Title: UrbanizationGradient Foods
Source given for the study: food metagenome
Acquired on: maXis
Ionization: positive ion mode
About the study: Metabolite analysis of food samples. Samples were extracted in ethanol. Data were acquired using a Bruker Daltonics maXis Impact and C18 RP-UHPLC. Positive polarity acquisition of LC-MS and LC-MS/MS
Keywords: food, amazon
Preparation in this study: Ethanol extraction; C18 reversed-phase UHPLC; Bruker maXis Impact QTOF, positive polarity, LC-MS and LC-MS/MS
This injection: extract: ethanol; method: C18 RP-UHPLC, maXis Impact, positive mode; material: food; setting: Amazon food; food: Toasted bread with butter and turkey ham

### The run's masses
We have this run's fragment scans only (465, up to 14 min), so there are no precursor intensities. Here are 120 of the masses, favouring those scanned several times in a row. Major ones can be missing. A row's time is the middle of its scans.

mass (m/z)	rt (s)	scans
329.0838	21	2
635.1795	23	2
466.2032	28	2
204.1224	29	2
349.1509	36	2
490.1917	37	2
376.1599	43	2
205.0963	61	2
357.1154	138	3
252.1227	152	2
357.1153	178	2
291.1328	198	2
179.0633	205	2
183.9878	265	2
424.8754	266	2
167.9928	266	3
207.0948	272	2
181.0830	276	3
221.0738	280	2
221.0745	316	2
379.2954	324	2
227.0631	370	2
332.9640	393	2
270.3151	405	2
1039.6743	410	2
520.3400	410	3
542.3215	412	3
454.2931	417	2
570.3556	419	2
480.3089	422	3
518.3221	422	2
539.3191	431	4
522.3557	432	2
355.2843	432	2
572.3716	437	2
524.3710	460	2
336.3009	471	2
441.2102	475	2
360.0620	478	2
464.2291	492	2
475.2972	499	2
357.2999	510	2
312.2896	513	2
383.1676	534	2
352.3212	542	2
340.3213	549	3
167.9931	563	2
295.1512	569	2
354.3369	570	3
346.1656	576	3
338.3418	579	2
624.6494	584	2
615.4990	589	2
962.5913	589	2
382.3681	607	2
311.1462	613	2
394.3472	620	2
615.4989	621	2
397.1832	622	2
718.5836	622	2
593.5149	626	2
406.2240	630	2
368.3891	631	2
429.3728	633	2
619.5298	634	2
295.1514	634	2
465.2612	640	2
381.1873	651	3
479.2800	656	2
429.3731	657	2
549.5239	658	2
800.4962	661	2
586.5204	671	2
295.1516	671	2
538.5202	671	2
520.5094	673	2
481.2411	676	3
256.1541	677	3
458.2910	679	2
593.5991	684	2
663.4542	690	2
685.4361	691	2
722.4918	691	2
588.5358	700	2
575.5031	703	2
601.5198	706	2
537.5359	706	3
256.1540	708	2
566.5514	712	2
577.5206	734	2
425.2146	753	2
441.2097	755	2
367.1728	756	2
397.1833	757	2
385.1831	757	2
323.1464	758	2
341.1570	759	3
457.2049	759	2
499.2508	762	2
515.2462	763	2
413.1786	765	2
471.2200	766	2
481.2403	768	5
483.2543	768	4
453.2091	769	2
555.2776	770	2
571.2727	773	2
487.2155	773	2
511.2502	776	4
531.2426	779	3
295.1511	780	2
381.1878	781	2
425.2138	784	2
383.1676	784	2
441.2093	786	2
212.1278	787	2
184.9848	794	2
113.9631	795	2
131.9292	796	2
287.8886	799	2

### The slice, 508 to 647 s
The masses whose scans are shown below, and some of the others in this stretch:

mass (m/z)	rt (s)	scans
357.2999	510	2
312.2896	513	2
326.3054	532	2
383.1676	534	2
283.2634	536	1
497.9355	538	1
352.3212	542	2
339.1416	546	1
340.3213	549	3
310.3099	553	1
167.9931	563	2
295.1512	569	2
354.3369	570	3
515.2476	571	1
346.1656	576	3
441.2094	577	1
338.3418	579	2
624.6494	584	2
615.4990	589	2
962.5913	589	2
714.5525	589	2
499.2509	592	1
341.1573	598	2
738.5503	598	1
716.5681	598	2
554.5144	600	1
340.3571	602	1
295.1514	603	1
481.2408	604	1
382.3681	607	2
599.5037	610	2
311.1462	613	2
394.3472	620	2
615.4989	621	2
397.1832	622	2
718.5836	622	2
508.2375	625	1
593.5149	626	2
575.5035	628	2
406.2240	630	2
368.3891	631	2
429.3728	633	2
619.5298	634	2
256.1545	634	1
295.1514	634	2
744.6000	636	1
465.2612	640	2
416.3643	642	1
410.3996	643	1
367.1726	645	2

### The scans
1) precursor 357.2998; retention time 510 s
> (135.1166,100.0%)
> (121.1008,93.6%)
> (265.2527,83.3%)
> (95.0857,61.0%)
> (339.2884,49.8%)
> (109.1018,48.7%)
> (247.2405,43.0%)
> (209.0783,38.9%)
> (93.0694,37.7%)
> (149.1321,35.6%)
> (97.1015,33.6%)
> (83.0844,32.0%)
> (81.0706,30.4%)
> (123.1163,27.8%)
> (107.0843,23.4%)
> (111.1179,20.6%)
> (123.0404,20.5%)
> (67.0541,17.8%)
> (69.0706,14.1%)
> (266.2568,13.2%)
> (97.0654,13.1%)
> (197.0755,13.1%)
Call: Assigned product ions: 265.2527 C18H33O+, 135.1166 C10H15+, 121.1008 C9H13+. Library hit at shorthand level: MG 18:1 | C21H40O4 | [M+H]+.

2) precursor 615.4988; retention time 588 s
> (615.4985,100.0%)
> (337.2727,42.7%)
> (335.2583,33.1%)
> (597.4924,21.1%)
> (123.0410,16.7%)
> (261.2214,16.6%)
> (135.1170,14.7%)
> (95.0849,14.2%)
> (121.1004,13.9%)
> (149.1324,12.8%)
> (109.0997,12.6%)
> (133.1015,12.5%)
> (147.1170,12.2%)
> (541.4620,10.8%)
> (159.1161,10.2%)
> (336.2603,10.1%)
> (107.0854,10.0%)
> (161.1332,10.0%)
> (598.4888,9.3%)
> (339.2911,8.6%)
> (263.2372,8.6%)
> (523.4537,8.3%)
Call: Peaks explained: 337.2727 C21H37O3+, 335.2583 C21H35O3+, 261.2214 C18H29O+. Ion formula probably C39H67O5+.

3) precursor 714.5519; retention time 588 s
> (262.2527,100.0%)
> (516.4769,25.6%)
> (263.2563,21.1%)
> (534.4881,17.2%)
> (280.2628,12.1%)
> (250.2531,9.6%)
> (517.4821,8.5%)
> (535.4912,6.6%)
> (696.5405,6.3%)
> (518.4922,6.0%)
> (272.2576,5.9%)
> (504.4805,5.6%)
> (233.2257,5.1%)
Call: Losses from the precursor: C6H12O6 to 534.4881. Tentatively the lipid HexCer 34:2;O3 (C40H75NO9, [M+H]+). Estimated probability 0.53.

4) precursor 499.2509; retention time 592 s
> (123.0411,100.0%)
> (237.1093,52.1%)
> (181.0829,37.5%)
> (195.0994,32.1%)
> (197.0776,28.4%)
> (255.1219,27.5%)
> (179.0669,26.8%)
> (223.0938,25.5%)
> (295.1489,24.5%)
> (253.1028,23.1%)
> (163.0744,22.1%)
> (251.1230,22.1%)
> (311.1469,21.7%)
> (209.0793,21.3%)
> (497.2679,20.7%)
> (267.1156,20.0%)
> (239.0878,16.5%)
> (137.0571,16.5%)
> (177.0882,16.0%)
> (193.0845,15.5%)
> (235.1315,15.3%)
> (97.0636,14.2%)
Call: Formula candidates: C23H40NaO10+ 0.24.

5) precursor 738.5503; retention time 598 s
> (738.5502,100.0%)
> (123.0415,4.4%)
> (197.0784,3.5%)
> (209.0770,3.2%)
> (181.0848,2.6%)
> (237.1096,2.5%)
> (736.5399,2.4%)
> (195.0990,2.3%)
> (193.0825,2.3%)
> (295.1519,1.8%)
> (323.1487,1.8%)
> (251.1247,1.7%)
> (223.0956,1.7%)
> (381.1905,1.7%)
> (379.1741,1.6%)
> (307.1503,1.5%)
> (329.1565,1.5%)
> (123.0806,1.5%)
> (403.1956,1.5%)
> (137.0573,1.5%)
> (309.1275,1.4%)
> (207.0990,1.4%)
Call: Lipid HexCer 34:1;O3 (C40H77NO9, [M+Na]+); chains and positions are not fixed. This ion alone may not settle the call. Estimated probability 0.92.

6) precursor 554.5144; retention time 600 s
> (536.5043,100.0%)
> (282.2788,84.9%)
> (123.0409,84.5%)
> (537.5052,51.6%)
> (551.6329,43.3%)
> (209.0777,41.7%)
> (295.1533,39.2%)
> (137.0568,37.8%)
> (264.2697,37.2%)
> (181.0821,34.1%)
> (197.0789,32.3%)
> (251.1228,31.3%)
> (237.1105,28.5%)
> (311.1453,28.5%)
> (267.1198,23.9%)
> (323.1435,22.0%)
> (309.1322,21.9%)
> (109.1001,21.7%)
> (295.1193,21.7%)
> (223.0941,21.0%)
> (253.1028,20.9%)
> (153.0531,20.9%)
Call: Fragments: 536.5043 C34H66NO3+, 282.2788 C18H36NO+, 153.0531 C8H9O3+, 109.1001 C8H13+. Ion formula C34H68NO4+; adduct and structure open. Much of the strong signal is not assigned to this ion.

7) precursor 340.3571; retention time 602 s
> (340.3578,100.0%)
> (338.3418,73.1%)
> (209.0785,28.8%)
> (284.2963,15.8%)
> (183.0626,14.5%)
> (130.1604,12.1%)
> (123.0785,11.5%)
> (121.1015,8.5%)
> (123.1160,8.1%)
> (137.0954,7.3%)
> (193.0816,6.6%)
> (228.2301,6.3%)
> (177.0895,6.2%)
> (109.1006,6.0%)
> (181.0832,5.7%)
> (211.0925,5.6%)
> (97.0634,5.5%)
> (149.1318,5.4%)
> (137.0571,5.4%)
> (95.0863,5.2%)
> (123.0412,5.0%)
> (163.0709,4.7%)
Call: Small ions: 123.1160 C9H15+, 121.1015 C9H13+, 109.1006 C8H13+.

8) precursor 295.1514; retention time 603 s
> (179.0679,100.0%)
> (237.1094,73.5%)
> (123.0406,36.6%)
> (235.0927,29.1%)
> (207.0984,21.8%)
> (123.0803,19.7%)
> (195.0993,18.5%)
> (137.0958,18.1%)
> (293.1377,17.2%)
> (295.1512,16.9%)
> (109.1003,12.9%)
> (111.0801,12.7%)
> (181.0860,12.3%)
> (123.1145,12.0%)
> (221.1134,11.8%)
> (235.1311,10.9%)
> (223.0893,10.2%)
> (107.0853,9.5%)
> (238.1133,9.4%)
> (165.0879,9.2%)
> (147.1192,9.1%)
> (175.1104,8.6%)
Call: Small ions: 137.0958 C9H13O+, 111.0801 C7H11O+, 109.1003 C8H13+, 107.0853 C8H11+.

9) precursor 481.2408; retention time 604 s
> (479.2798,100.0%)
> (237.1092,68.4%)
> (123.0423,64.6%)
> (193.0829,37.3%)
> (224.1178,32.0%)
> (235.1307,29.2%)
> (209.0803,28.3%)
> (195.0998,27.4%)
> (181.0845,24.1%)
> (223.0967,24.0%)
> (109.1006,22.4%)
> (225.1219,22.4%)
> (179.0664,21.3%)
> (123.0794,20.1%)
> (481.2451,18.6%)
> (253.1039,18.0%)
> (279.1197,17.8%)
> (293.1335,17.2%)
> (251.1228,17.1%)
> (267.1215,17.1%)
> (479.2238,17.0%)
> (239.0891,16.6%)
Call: Small ions: 109.1006 C8H13+.

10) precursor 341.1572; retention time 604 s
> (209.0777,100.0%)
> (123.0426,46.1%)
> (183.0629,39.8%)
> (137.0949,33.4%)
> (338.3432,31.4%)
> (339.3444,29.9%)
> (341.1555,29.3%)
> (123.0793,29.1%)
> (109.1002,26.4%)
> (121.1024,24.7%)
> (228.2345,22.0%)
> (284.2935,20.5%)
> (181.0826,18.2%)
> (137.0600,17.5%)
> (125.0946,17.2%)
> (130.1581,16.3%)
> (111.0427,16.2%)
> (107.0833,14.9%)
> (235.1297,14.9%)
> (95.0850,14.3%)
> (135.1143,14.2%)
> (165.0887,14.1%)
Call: Ion formula probably C15H26NaO7+. This ion alone may not settle the call. Estimated probability 0.66.

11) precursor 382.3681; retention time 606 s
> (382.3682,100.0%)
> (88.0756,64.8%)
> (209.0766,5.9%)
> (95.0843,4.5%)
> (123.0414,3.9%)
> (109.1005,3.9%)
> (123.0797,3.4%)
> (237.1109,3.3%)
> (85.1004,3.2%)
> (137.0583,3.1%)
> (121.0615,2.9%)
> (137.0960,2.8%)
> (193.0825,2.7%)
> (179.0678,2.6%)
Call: Ion formula probably C24H48NO2+. A better scan would help confirm this. Estimated probability 0.89.
Structure candidates for C24H47NO2 [M+H]+, most likely first: 1-morpholin-4-ylicosan-1-one, CCCCCCCCCCCCCCCCCCCC(=O)N1CCOCC1: 0.12 | 3,7,11,15-tetramethyl-1-morpholin-4-ylhexadecan-1-one, CC(C)CCCC(C)CCCC(C)CCCC(C)CC(=O)N1CCOCC1: 0.09 | other: 0.79

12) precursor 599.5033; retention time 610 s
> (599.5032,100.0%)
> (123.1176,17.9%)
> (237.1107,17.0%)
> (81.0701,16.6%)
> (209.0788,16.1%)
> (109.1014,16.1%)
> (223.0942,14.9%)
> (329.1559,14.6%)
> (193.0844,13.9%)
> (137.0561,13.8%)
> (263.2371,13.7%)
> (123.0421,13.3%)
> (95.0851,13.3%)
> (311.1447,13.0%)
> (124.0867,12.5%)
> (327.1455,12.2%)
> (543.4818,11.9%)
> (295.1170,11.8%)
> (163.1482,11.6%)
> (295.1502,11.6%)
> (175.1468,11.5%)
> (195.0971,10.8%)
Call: Assigned ions: 109.1014 C8H13+, 81.0701 C6H9+. Ion formula probably C39H67O4+.

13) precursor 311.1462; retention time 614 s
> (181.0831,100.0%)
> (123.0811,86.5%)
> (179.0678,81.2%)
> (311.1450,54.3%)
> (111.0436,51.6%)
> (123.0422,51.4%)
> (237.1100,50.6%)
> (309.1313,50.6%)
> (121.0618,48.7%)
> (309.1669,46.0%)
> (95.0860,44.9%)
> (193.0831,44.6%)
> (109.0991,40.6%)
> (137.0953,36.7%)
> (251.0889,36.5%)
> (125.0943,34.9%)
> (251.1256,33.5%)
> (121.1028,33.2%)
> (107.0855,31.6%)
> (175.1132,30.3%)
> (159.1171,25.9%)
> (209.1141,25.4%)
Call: Assigned ions: 181.0831 C8H14NaO3+, 179.0678 C8H12NaO3+, 121.0618 C6H10NaO+, 111.0436 C6H7O2+. Ion formula probably C14H24NaO6+. Estimated probability 0.62.

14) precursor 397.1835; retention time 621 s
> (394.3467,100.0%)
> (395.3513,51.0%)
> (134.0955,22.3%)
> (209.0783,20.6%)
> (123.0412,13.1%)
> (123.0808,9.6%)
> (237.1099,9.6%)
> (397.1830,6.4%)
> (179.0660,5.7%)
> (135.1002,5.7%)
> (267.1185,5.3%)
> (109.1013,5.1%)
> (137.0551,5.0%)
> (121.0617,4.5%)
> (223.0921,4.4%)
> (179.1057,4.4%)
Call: Small ions: 134.0955 C9H12N+, 109.1013 C8H13+.

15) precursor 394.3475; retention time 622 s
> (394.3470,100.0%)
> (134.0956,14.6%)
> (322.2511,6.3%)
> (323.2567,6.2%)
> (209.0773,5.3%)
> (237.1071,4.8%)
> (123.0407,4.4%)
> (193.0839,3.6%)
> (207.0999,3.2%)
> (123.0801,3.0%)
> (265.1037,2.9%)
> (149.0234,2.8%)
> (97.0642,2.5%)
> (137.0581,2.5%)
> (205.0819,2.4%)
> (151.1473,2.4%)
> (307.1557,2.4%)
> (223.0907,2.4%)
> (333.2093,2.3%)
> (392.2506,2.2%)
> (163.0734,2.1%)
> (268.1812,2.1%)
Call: Ion formula C28H44N+; adduct and structure open. A better scan would help confirm this.

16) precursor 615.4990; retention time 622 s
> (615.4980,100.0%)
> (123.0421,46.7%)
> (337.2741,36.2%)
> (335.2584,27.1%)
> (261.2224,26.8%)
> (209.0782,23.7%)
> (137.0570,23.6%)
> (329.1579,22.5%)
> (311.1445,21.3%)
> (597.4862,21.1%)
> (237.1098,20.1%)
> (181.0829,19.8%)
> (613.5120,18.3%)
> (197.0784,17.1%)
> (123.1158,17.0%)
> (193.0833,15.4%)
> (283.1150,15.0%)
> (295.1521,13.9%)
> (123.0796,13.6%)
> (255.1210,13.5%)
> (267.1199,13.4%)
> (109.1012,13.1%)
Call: Losses from the precursor: H2O to 597.4862. Assigned ions: 597.4862 C39H65O4+, 337.2741 C21H37O3+, 335.2584 C21H35O3+. Ion formula C39H67O5+; adduct and structure open.

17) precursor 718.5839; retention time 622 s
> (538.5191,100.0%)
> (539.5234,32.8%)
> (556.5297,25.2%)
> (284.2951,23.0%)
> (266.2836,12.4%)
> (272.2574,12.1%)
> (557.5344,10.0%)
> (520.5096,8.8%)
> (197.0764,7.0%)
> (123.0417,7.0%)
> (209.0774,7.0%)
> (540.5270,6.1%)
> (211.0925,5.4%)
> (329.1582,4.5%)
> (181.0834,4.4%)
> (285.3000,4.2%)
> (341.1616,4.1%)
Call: Losses from the precursor: C6H10O5 to 556.5297, C6H12O6 to 538.5191. Fragments: 556.5297 C34H70NO4+, 538.5191 C34H68NO3+. Probably HexCer 34:0;O3, C40H79NO9, as [M+H]+. Estimated probability 0.76.

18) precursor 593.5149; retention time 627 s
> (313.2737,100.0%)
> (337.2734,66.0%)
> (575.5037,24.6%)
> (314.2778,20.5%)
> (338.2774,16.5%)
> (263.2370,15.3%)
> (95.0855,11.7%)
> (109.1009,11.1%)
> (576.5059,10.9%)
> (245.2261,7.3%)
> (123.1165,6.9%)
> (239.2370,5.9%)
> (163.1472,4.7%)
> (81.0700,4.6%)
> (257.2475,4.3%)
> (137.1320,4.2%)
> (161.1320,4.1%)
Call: Losses from the precursor: H2O to 575.5037. Assigned ions: 337.2734 C21H37O3+, 313.2737 C19H37O3+. Ion formula probably C37H69O5+.

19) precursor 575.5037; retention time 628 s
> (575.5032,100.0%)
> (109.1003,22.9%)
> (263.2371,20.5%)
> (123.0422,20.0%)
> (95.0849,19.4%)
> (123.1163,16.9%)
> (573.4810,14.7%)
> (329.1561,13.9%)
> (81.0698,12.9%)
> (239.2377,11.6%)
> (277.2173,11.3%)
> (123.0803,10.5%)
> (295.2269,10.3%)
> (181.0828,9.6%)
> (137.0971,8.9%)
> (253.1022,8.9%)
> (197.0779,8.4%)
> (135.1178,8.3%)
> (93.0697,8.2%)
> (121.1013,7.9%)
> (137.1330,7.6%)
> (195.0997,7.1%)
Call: Ion formula probably C37H67O4+. A better scan would help confirm this.

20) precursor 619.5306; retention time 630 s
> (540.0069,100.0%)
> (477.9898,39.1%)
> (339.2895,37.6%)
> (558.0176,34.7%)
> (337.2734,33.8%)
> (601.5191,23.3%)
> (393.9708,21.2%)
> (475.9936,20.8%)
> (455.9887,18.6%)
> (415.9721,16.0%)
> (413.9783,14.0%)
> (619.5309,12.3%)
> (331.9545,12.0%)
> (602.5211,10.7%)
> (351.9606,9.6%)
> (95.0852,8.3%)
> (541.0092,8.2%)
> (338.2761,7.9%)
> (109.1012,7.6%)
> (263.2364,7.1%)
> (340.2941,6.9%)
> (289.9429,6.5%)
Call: Losses from the precursor: H2O to 601.5191. Fragment formulas: 339.2895 C21H39O3+, 337.2734 C21H37O3+. Ion formula probably C39H71O5+. Much of the strong signal is not assigned to this ion.

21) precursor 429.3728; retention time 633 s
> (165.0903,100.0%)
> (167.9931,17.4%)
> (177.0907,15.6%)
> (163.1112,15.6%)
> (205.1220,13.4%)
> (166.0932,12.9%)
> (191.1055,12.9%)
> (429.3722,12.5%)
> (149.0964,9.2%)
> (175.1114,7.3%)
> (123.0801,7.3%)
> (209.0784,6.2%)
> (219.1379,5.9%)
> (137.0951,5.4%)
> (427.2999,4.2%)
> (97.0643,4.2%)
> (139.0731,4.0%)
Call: Assigned ions: 205.1220 C13H17O2+, 191.1055 C12H15O2+, 177.0907 C11H13O2+, 165.0903 C10H13O2+, 163.1112 C11H15O+, 149.0964 C10H13O+. Ion formula C29H49O2+; adduct and structure open. Estimated probability 0.98.
Structure candidates for C29H48O2 [M+H]+, most likely first: Cc1c(C)c2c(c(C)c1O)CCC(C)(C=CCC(C)CCCC(C)CCCC(C)C)O2: 0.26 | other: 0.74

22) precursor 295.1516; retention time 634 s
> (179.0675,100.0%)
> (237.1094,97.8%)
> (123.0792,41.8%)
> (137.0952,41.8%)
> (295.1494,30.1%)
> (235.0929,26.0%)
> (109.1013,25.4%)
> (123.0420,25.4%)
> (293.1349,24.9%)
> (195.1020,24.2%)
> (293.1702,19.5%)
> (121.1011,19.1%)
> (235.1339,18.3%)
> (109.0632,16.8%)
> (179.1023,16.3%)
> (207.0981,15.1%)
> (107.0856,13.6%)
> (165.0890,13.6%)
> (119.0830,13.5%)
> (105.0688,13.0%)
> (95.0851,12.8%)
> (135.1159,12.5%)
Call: Ion formula probably C11H23N2O7+. This spectrum alone may not be enough to confirm it.

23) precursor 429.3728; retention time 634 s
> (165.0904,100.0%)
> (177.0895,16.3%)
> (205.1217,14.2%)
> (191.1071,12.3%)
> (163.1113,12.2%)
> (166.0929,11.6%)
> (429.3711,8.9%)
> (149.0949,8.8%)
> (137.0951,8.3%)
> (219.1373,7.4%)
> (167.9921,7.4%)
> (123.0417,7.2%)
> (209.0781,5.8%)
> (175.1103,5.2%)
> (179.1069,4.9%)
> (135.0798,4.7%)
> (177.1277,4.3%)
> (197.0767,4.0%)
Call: Peaks explained: 177.0895 C11H13O2+, 165.0904 C10H13O2+. Ion formula probably C29H49O2+. Estimated probability 0.58.

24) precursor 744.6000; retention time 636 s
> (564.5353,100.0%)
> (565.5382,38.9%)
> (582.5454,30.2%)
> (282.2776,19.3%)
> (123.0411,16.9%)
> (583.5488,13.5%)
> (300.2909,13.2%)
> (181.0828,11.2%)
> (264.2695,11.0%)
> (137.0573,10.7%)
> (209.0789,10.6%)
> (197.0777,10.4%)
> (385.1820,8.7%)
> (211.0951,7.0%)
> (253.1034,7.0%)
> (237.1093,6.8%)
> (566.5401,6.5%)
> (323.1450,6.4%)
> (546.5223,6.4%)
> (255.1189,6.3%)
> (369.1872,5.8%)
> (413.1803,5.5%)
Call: Peaks explained: 582.5454 C36H72NO4+, 564.5353 C36H70NO3+, 282.2776 C18H36NO+. Lipid HexCer 36:1;O3 (C42H81NO9, [M+H]+); chains and positions are not fixed. Estimated probability 0.90.

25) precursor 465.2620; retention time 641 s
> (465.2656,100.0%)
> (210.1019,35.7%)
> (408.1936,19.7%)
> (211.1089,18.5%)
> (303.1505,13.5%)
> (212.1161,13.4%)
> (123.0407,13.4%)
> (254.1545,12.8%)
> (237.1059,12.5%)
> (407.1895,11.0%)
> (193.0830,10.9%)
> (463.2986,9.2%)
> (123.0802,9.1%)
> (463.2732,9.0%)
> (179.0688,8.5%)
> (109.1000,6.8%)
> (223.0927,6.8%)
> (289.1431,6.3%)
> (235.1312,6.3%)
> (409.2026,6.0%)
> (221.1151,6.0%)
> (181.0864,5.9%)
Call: Small ions: 109.1000 C8H13+.

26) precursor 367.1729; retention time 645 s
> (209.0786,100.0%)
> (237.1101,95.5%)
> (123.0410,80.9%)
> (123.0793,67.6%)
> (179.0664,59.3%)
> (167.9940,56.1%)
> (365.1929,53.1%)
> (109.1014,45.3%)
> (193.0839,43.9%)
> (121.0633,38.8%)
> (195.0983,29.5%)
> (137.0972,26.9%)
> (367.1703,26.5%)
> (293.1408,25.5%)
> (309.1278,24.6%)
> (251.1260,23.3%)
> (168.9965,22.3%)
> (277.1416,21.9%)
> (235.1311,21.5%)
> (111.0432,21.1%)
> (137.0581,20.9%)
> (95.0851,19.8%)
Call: Losses from the precursor: C5H8O4 to 235.1311. Ion formula probably C17H28NaO7+. A better scan would help confirm this. Estimated probability 0.75.

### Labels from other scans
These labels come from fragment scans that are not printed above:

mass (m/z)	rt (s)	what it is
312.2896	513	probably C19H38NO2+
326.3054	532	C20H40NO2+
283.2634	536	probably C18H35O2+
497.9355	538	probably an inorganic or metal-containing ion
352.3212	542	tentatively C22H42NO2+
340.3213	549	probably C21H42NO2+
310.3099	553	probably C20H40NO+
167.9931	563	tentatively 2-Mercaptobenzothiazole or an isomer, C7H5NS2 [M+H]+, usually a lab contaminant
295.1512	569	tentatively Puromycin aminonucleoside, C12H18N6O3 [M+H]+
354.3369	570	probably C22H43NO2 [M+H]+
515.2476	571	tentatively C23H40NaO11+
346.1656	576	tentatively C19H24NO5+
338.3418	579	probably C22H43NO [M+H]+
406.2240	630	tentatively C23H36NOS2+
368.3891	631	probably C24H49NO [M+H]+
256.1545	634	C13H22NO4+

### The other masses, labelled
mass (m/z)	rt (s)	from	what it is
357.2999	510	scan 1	putatively MG 18:1, C21H40O4 [M+H]+
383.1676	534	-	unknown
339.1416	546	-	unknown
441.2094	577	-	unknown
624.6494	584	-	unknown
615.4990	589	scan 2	tentatively C39H67O5+
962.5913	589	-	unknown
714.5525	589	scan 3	tentatively HexCer 34:2;O3, C40H75NO9 [M+H]+
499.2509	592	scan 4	unknown
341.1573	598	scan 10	tentatively C15H26NaO7+
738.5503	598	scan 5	likely HexCer 34:1;O3, C40H77NO9 [M+Na]+
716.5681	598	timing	probably [M+H]+ of the molecule that gives 738.5503 (likely HexCer 34:1;O3)
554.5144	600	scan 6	probably C34H68NO4+ (the spectrum may be mixed)
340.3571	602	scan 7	unknown
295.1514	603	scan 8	unknown
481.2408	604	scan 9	unknown
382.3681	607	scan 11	tentatively C24H48NO2+
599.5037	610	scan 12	tentatively C39H67O4+
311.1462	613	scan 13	tentatively C14H24NaO6+
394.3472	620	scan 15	probably C28H44N+
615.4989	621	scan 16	probably C39H67O5+
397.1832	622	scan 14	unknown
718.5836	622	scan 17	likely HexCer 34:0;O3, C40H79NO9 [M+H]+
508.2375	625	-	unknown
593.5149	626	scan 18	tentatively C37H69O5+
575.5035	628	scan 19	tentatively C37H67O4+
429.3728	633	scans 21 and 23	C29H49O2+
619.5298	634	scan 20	tentatively C39H71O5+ (the spectrum may be mixed)
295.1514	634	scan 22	tentatively C11H23N2O7+
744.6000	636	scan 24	HexCer 36:1;O3, C42H81NO9 [M+H]+
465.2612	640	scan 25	unknown
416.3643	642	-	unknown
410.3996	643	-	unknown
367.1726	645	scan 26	tentatively C17H28NaO7+

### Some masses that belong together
- At 598 s, 2 masses probably come from one molecule, likely HexCer 34:1;O3 (C40H77NO9): 738.5503 [M+Na]+ and 716.5681 [M+H]+.